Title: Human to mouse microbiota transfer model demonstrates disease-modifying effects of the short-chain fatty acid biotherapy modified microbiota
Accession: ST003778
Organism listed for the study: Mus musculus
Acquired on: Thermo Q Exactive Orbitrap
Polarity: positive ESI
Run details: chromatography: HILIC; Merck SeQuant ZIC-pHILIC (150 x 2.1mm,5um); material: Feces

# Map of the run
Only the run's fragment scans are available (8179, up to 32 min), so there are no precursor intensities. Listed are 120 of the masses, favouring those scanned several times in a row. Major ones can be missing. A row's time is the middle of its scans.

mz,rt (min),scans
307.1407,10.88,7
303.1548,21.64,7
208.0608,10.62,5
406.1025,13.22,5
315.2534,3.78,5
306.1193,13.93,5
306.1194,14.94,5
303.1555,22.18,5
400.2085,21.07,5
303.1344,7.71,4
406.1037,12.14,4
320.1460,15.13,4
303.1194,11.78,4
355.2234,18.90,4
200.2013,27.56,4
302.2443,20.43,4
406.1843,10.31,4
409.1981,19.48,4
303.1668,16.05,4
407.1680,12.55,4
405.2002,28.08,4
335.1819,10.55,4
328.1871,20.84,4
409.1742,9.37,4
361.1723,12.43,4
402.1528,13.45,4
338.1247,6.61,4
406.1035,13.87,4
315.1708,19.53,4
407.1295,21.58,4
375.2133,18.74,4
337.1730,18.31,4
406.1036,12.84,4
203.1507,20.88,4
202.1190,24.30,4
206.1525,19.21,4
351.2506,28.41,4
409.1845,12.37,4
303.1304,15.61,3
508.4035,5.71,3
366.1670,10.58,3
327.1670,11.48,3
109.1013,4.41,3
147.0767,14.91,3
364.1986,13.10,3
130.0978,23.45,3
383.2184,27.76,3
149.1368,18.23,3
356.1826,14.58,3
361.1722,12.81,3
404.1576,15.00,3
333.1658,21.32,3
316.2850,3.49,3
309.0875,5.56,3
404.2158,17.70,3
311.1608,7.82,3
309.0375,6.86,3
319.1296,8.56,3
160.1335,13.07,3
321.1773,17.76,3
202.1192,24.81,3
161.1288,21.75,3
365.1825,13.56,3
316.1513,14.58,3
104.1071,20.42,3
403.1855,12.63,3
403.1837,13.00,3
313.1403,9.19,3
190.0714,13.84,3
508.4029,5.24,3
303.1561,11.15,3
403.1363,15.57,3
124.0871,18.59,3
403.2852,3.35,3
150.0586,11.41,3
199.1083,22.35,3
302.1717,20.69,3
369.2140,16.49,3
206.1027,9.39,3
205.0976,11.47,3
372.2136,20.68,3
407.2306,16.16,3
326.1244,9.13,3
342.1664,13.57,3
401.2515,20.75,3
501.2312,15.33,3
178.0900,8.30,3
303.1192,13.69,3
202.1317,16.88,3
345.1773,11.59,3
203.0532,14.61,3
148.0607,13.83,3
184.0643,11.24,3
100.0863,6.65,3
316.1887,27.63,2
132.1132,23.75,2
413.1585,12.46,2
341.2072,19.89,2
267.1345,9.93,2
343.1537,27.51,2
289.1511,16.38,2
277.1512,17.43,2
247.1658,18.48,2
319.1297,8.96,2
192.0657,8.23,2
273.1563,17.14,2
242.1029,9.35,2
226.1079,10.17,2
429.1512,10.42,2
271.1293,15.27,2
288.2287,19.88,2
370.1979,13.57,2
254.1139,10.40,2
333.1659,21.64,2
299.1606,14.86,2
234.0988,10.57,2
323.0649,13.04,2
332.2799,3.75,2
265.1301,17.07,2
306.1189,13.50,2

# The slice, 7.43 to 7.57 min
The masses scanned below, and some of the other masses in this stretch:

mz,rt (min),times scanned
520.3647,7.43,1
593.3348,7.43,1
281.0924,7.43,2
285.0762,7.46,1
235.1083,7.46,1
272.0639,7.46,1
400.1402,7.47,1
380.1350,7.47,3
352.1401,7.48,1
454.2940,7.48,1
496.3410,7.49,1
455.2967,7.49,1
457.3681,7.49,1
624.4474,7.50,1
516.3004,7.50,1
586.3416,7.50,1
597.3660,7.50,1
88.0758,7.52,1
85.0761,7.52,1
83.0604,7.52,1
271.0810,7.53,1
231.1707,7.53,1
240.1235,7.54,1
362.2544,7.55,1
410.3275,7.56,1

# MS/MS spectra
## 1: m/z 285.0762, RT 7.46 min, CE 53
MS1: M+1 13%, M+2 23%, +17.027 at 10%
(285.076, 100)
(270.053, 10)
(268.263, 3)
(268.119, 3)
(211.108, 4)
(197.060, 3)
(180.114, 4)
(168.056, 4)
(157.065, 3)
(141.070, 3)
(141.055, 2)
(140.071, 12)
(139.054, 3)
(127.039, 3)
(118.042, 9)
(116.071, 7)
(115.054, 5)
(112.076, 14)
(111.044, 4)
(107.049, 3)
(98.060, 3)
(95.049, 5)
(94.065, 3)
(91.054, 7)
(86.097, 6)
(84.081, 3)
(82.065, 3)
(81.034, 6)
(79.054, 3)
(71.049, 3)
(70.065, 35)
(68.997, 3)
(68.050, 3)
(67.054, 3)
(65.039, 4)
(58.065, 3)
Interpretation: By mass alone: 168.056 C10H6N3+, 141.070 C11H9+, 140.071 C7H10NO2+, 127.039 C6H7O3+, 116.071 C5H10NO2+, 115.054 C9H7+, 112.076 C6H10NO+, 111.044 C6H7O2+, 107.049 C7H7O+, 98.060 C5H8NO+, 95.049 C6H7O+, 94.065 C6H8N+, 91.054 C7H7+, 86.097 C5H12N+, 84.081 C5H10N+, 82.065 C5H8N+, 81.034 C5H5O+, 79.054 C6H7+, 71.049 C4H7O+, 70.065 C4H8N+, 68.050 C4H6N+, 67.054 C5H7+, 65.039 C5H5+, 58.065 C3H8N+. No confident formula. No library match.

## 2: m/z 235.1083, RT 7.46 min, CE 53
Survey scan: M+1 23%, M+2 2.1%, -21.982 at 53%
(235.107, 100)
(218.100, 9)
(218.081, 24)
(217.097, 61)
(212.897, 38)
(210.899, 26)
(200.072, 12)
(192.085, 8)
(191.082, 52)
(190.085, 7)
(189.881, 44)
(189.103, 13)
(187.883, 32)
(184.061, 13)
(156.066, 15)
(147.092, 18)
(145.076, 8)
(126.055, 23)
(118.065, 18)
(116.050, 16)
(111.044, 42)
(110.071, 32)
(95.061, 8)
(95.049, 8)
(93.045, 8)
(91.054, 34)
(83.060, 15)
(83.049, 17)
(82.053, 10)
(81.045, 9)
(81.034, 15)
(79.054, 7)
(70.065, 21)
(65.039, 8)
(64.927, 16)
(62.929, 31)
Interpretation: Composition C12H15N2O3+; not identified further. (p = 0.98).
Peak assignments: 65.039: C5H5+; 70.065: C4H8N+; 79.054: C6H7+; 81.034: C5H5O+; 81.045: C4H5N2+; 83.049: C5H7O+; 83.060: C4H7N2+; 91.054: C7H7+; 93.045: C5H5N2+; 95.049: C6H7O+; 95.061: C5H7N2+; 111.044: C6H7O2+; 116.050: C8H6N+; 118.065: C8H8N+; 126.055: C6H8NO2+; 145.076: C9H9N2+; 147.092: C9H11N2+; 156.066: C7H10NO3+; 189.103: C11H13N2O+; 191.082: C10H11N2O2+; 200.072: C12H10NO2+; 217.097: C12H13N2O2+; 218.081: C12H12NO3+; 235.107: precursor

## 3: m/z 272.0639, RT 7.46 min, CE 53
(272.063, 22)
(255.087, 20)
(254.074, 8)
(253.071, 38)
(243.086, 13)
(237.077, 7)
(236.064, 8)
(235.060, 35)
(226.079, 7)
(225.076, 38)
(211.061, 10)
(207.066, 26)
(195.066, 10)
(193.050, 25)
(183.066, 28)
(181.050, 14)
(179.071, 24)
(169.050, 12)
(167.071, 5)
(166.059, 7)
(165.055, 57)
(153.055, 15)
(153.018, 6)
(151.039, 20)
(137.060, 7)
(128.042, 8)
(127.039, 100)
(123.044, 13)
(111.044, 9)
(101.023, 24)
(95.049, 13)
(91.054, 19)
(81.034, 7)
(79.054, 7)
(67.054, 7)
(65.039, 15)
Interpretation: By mass alone: 169.050 C8H9O4+, 167.071 C9H11O3+, 153.055 C8H9O3+, 137.060 C8H9O2+, 127.039 C6H7O3+, 123.044 C7H7O2+, 111.044 C6H7O2+, 101.023 C4H5O3+, 95.049 C6H7O+, 91.054 C7H7+, 81.034 C5H5O+, 79.054 C6H7+, 67.054 C5H7+, 65.039 C5H5+. No confident formula. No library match. The spectrum may be mixed.

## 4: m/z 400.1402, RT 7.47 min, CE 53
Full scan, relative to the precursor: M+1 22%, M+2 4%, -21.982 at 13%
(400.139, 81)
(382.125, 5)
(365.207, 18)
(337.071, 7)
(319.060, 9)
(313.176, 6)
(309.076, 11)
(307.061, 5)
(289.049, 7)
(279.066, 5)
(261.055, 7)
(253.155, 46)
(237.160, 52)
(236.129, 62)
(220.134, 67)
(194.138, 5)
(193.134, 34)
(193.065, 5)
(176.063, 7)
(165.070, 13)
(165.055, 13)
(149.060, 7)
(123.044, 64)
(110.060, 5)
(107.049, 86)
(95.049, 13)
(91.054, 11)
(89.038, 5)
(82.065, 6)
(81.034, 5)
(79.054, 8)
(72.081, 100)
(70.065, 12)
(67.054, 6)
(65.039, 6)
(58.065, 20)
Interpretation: Precursor loses C3H9NO2 to 309.076. By mass alone: 123.044 C7H7O2+, 107.049 C7H7O+, 95.049 C6H7O+, 91.054 C7H7+, 82.065 C5H8N+, 79.054 C6H7+, 72.081 C4H10N+, 70.065 C4H8N+, 67.054 C5H7+, 65.039 C5H5+, 58.065 C3H8N+. No confident formula. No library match.

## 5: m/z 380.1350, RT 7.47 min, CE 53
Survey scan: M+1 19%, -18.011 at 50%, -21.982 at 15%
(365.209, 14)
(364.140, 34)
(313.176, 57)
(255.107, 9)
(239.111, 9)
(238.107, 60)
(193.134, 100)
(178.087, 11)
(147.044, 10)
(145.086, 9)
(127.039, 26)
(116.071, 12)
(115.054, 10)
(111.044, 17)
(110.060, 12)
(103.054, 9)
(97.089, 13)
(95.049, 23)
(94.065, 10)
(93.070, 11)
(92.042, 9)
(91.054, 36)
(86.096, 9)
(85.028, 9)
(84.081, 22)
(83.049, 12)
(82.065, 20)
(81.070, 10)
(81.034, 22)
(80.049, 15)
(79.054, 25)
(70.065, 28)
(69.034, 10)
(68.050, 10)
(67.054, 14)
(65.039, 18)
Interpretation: By mass alone: 145.086 C7H13O3+, 127.039 C6H7O3+, 116.071 C5H10NO2+, 115.054 C9H7+, 111.044 C6H7O2+, 110.060 C6H8NO+, 103.054 C8H7+, 95.049 C6H7O+, 94.065 C6H8N+, 93.070 C7H9+, 91.054 C7H7+, 86.096 C5H12N+, 85.028 C4H5O2+, 84.081 C5H10N+, 83.049 C5H7O+, 82.065 C5H8N+, 81.070 C6H9+, 81.034 C5H5O+, 80.049 C5H6N+, 79.054 C6H7+, 70.065 C4H8N+, 69.034 C4H5O+, 68.050 C4H6N+, 67.054 C5H7+, 65.039 C5H5+. No confident formula. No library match.

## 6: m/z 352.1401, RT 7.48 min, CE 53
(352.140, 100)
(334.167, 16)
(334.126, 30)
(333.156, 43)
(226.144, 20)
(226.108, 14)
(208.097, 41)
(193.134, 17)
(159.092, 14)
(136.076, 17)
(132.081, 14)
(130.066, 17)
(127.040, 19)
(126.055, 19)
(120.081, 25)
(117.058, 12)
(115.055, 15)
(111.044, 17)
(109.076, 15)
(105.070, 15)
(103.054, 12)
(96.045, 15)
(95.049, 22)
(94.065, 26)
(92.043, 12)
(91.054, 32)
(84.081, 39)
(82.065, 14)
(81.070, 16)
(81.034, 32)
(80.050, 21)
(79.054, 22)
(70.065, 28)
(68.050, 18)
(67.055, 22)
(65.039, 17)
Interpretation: Best ion formula, uncertain: C17H22NO7+. This spectrum alone may not be enough to confirm it. (p = 0.81) The spectrum may be mixed.
Peak assignments: 65.039: C5H5+; 67.055: C5H7+; 68.050: C4H6N+; 70.065: C4H8N+; 79.054: C6H7+; 80.050: C5H6N+; 81.034: C5H5O+; 81.070: C6H9+; 82.065: C5H8N+; 84.081: C5H10N+; 91.054: C7H7+; 94.065: C6H8N+; 95.049: C6H7O+; 96.045: C5H6NO+; 103.054: C8H7+; 105.070: C8H9+; 111.044: C6H7O2+; 115.055: C9H7+; 117.058: C8H7N+•; 120.081: C8H10N+; 126.055: C6H8NO2+; 127.040: C6H7O3+; 130.066: C9H8N+; 132.081: C9H10N+; 136.076: C8H10NO+; 208.097: C11H14NO3+; 226.108: C11H16NO4+; 352.140: precursor

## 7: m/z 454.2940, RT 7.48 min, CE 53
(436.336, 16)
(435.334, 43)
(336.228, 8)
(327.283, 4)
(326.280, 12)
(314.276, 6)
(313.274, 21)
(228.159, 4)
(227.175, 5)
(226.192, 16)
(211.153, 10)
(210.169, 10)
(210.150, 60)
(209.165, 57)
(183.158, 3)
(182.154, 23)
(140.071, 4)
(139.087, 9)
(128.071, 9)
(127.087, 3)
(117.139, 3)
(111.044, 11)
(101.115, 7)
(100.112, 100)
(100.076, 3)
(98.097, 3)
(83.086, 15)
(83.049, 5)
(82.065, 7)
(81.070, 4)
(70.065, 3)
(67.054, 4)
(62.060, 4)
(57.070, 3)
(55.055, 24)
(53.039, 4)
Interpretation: By mass alone: 139.087 C7H11N2O+, 128.071 C6H10NO2+, 111.044 C6H7O2+, 100.112 C6H14N+, 83.086 C6H11+, 83.049 C5H7O+, 82.065 C5H8N+, 55.055 C4H7+. No confident formula. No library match. The spectrum may be mixed.

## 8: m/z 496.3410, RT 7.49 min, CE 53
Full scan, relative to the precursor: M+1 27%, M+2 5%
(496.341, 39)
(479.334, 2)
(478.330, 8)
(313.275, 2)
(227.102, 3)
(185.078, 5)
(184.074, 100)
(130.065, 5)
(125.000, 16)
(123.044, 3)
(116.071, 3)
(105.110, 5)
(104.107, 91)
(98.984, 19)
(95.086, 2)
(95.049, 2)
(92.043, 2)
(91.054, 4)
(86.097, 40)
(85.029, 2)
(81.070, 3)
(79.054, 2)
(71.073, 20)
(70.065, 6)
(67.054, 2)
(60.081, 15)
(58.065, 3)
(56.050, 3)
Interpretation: Fragments are those of a lysophosphatidylcholine. Mass fits LPC 16:0, C24H50NO7P, as [M+H]+.
Peak assignments: 60.081: C3H10N+; 70.065: C4H8N+; 86.097: C5H12N+; 98.984: H4O4P+; 104.107: C5H14NO+; 125.000: C2H6O4P+; 130.065: C9H8N+; 184.074: C5H15NO4P+; 478.330: C24H49NO6P+; 496.341: precursor

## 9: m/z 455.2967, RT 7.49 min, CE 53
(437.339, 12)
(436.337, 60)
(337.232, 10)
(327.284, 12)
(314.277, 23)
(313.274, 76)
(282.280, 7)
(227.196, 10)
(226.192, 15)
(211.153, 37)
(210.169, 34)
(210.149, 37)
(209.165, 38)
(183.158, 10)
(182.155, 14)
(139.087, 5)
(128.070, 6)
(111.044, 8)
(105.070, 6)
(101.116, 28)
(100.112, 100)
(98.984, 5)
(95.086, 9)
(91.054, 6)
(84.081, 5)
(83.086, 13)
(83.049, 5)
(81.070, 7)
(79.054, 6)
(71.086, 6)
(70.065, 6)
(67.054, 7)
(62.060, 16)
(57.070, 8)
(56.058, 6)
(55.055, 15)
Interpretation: By mass alone: 139.087 C7H11N2O+, 111.044 C6H7O2+, 105.070 C8H9+, 100.112 C6H14N+, 95.086 C7H11+, 91.054 C7H7+, 83.086 C6H11+, 83.049 C5H7O+, 81.070 C6H9+, 79.054 C6H7+, 71.086 C5H11+, 70.065 C4H8N+, 67.054 C5H7+, 62.060 C2H8NO+, 57.070 C4H9+, 55.055 C4H7+. No confident formula. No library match. The spectrum may be mixed.

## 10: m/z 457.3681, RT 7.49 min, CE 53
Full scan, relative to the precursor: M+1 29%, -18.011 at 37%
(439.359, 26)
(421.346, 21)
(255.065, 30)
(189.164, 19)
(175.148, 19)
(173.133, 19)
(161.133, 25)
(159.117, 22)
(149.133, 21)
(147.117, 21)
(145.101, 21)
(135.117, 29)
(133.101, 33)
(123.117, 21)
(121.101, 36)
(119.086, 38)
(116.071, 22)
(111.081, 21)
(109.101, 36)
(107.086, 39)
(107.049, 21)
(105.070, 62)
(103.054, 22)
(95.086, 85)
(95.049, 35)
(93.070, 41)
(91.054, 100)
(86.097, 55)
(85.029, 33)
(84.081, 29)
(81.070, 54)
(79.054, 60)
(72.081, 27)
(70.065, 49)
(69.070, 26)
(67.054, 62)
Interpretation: Precursor loses 2 H2O to 421.346. By mass alone: 173.133 C13H17+, 161.133 C12H17+, 159.117 C12H15+, 149.133 C11H17+, 147.117 C11H15+, 145.101 C11H13+, 135.117 C10H15+, 133.101 C10H13+, 123.117 C9H15+, 121.101 C9H13+, 119.086 C9H11+, 116.071 C5H10NO2+, 111.081 C7H11O+, 109.101 C8H13+, 107.086 C8H11+, 107.049 C7H7O+, 105.070 C8H9+, 103.054 C8H7+, 95.086 C7H11+, 95.049 C6H7O+, 93.070 C7H9+, 91.054 C7H7+, 86.097 C5H12N+, 85.029 C4H5O2+, 84.081 C5H10N+, 81.070 C6H9+, 79.054 C6H7+, 72.081 C4H10N+, 70.065 C4H8N+, 69.070 C5H9+, 67.054 C5H7+. No confident formula. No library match.

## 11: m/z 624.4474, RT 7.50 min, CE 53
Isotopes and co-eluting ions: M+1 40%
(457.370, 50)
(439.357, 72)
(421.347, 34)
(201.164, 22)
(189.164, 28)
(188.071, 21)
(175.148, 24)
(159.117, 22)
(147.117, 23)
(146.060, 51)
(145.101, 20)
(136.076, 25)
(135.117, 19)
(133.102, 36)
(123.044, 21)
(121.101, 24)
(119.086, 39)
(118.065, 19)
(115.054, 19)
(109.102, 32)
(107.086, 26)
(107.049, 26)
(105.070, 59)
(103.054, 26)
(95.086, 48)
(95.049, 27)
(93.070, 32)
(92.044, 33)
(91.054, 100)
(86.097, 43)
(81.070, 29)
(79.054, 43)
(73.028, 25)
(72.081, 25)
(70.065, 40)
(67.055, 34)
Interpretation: Best ion formula, uncertain: C35H62NO8+. (p = 0.68).
Peak assignments: 67.055: C5H7+; 73.028: C3H5O2+; 79.054: C6H7+; 81.070: C6H9+; 91.054: C7H7+; 93.070: C7H9+; 95.049: C6H7O+; 95.086: C7H11+; 103.054: C8H7+; 105.070: C8H9+; 107.049: C7H7O+; 107.086: C8H11+; 109.102: C8H13+; 115.054: C9H7+; 119.086: C9H11+; 121.101: C9H13+; 123.044: C7H7O2+; 133.102: C10H13+; 135.117: C10H15+; 145.101: C11H13+; 147.117: C11H15+; 159.117: C12H15+; 175.148: C13H19+; 188.071: C11H10NO2+; 189.164: C14H21+; 201.164: C15H21+; 457.370: C30H49O3+

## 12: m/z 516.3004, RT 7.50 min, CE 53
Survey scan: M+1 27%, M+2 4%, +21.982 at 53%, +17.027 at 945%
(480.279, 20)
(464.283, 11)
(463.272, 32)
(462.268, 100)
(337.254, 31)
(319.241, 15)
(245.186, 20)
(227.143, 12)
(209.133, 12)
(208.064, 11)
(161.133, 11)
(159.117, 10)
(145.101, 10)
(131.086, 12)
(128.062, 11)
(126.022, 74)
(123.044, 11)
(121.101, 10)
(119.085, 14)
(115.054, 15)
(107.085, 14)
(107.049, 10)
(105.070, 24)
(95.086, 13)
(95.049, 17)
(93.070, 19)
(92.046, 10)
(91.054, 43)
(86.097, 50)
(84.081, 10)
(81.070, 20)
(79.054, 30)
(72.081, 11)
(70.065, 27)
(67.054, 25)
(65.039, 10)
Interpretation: Likely formula C26H45NO7S ([M+H]+, ion C26H46NO7S+). (p = 0.91).
Peak assignments: 65.039: C5H5+; 67.054: C5H7+; 70.065: C4H8N+; 72.081: C4H10N+; 79.054: C6H7+; 81.070: C6H9+; 84.081: C5H10N+; 86.097: C5H12N+; 91.054: C7H7+; 93.070: C7H9+; 95.049: C6H7O+; 95.086: C7H11+; 105.070: C8H9+; 107.049: C7H7O+; 107.085: C8H11+; 115.054: C9H7+; 119.085: C9H11+; 121.101: C9H13+; 123.044: C7H7O2+; 126.022: C2H8NO3S+; 128.062: C10H8+•; 131.086: C10H11+; 145.101: C11H13+; 159.117: C12H15+; 161.133: C12H17+; 208.064: C7H14NO4S+; 209.133: C16H17+; 227.143: C16H19O+; 337.254: C24H33O+; 462.268: C26H40NO4S+; 480.279: C26H42NO5S+
Structure candidates for C26H45NO7S [M+H]+, most likely first: CC(CCC(=O)NCCS(=O)(=O)O)C1CCC2C3(O)CCC4CC(O)CCC4(C)C3CC(O)C12C, p=0.08; taurohyocholic acid, CC(CCC(=O)NCCS(=O)(=O)O)C1CCC2C3C(O)C(O)C4CC(O)CCC4(C)C3CCC12C, p=0.03; not listed, p=0.89

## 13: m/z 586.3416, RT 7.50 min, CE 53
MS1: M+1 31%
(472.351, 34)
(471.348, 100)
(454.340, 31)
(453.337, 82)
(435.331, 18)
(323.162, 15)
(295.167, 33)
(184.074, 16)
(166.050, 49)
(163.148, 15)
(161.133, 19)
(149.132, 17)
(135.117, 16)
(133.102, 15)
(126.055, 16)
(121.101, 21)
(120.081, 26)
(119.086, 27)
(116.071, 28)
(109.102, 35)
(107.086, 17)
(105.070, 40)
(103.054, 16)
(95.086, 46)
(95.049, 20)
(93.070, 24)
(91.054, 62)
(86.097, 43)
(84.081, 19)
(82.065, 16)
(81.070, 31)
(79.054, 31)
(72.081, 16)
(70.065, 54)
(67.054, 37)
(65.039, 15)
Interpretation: By mass alone: 163.148 C12H19+, 161.133 C12H17+, 149.132 C11H17+, 135.117 C10H15+, 133.102 C10H13+, 126.055 C6H8NO2+, 121.101 C9H13+, 120.081 C8H10N+, 119.086 C9H11+, 116.071 C5H10NO2+, 109.102 C8H13+, 107.086 C8H11+, 105.070 C8H9+, 103.054 C8H7+, 95.086 C7H11+, 95.049 C6H7O+, 93.070 C7H9+, 91.054 C7H7+, 86.097 C5H12N+, 84.081 C5H10N+, 82.065 C5H8N+, 81.070 C6H9+, 79.054 C6H7+, 72.081 C4H10N+, 70.065 C4H8N+, 67.054 C5H7+, 65.039 C5H5+. No confident formula. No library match.

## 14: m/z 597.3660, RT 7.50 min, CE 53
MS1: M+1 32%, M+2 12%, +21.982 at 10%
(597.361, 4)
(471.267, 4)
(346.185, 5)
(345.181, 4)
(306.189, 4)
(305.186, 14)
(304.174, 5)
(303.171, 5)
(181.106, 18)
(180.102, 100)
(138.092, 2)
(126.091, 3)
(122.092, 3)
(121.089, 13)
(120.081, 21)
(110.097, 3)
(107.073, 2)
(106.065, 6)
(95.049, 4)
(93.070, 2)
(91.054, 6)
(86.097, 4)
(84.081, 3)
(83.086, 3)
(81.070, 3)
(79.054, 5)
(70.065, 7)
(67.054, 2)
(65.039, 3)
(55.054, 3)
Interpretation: Best ion formula, uncertain: C33H49N4O6+. (p = 0.62).
Peak assignments: 70.065: C4H8N+; 79.054: C6H7+; 91.054: C7H7+; 106.065: C7H8N+; 120.081: C8H10N+; 121.089: C8H11N+•; 180.102: C10H14NO2+; 303.171: C17H23N2O3+; 305.186: C17H25N2O3+; 345.181: C19H25N2O4+; 597.361: precursor

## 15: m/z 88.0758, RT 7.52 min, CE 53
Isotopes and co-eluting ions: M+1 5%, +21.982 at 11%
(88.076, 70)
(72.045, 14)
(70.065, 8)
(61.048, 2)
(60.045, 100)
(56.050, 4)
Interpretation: Likely formula C4H9NO ([M+H]+, ion C4H10NO+). (p = 0.77).
Peak assignments: 60.045: C2H6NO+; 70.065: C4H8N+; 72.045: C3H6NO+; 88.076: precursor
Structure candidates for C4H9NO [M+H]+, most likely first: N-ethylacetamide, CCNC(C)=O, p=0.13; Butyramide, CCCC(N)=O, p=0.08; not listed, p=0.79

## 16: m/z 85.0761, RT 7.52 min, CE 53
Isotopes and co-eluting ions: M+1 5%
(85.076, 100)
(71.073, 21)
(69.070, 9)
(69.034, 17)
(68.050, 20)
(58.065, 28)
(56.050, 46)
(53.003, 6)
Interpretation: Composition C4H9N2+; not identified further. (p = 1.00).
Peak assignments: 56.050: C3H6N+; 58.065: C3H8N+; 68.050: C4H6N+; 85.076: precursor

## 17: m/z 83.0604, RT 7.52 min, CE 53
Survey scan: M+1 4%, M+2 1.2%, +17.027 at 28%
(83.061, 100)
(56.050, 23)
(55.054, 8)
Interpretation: Likely formula C4H6N2 ([M+H]+, ion C4H7N2+). (p = 0.93).
Peak assignments: 56.050: C3H6N+; 83.061: precursor
Structure candidates for C4H6N2 [M+H]+, most likely first: Fomepizole, Cc1cn[nH]c1, p=0.19; 4-methylimidazole, Cc1cnc[nH]1, p=0.05; N-methylpyrazole, Cn1cccn1, p=0.04; 5-methyl-1H-pyrazole, Cc1ccn[nH]1, p=0.03; 1-Methylimidazole, Cn1ccnc1, p=0.03; not listed, p=0.66

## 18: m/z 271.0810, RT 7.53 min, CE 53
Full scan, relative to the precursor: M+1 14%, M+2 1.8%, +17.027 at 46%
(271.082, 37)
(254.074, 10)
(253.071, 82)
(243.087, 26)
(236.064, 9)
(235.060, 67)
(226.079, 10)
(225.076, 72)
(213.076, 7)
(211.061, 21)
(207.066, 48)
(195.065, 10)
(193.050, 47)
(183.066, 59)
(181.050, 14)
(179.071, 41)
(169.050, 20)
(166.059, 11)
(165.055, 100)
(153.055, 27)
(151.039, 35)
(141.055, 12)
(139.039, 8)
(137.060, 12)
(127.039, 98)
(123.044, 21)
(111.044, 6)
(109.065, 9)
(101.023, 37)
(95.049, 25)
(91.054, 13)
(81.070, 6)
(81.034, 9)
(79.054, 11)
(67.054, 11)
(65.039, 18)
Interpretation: Likely formula C12H14O7 ([M+H]+, ion C12H15O7+). (p = 0.73).
Peak assignments: 65.039: C5H5+; 67.054: C5H7+; 79.054: C6H7+; 81.034: C5H5O+; 81.070: C6H9+; 91.054: C7H7+; 95.049: C6H7O+; 101.023: C4H5O3+; 109.065: C7H9O+; 111.044: C6H7O2+; 123.044: C7H7O2+; 127.039: C6H7O3+; 137.060: C8H9O2+; 139.039: C7H7O3+; 141.055: C7H9O3+; 151.039: C8H7O3+; 153.055: C8H9O3+; 165.055: C9H9O3+; 169.050: C8H9O4+; 179.071: C10H11O3+; 181.050: C9H9O4+; 183.066: C9H11O4+; 193.050: C10H9O4+; 195.065: C10H11O4+; 207.066: C11H11O4+; 211.061: C10H11O5+; 213.076: C10H13O5+; 225.076: C11H13O5+; 235.060: C12H11O5+; 243.087: C11H15O6+; 253.071: C12H13O6+; 271.082: precursor

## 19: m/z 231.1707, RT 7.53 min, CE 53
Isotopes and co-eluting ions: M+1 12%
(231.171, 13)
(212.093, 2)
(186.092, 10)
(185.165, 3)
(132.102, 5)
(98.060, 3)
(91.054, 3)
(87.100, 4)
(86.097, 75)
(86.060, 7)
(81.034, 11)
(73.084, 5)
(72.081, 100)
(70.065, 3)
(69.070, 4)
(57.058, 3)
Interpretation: Tentative: ValylIsoleucine (C11H22N2O3, [M+H]+), CCC(C)C(NC(=O)C(N)C(C)C)C(=O)O, or a close isomer.
Peak assignments: 70.065: C4H8N+; 72.081: C4H10N+; 86.097: C5H12N+; 132.102: C6H14NO2+; 185.165: C10H21N2O+; 231.171: precursor

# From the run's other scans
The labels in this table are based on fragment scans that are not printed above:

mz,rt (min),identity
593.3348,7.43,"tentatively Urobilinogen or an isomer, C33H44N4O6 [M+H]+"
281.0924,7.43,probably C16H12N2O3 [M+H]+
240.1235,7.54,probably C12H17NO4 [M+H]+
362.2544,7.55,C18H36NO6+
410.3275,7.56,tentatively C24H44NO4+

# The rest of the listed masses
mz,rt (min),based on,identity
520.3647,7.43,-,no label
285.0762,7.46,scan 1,no label
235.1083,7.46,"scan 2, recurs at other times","C12H15N2O3+ (perhaps background, or a peak's tail)"
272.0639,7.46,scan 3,no label
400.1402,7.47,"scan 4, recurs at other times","no label (perhaps background, or a peak's tail)"
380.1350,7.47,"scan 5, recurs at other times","no label (perhaps background, or a peak's tail)"
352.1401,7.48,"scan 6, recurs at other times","tentatively C17H22NO7+ (the spectrum may be mixed) (perhaps background, or a peak's tail)"
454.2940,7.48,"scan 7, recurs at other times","no label (perhaps background, or a peak's tail)"
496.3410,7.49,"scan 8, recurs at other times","LPC 16:0, C24H50NO7P [M+H]+ (perhaps background, or a peak's tail)"
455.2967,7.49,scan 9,no label
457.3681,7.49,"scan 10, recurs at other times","no label (perhaps background, or a peak's tail)"
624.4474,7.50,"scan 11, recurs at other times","tentatively C35H62NO8+ (perhaps background, or a peak's tail)"
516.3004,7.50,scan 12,probably C26H45NO7S [M+H]+
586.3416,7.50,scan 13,no label
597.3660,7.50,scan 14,tentatively C33H49N4O6+
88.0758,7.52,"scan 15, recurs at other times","probably C4H9NO [M+H]+ (perhaps background, or a peak's tail)"
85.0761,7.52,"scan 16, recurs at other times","C4H9N2+ (perhaps background, or a peak's tail)"
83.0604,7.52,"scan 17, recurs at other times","probably C4H6N2 [M+H]+ (perhaps background, or a peak's tail)"
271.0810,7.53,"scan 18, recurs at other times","probably C12H14O7 [M+H]+ (perhaps background, or a peak's tail)"
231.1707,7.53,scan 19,"tentatively ValylIsoleucine or an isomer, C11H22N2O3 [M+H]+"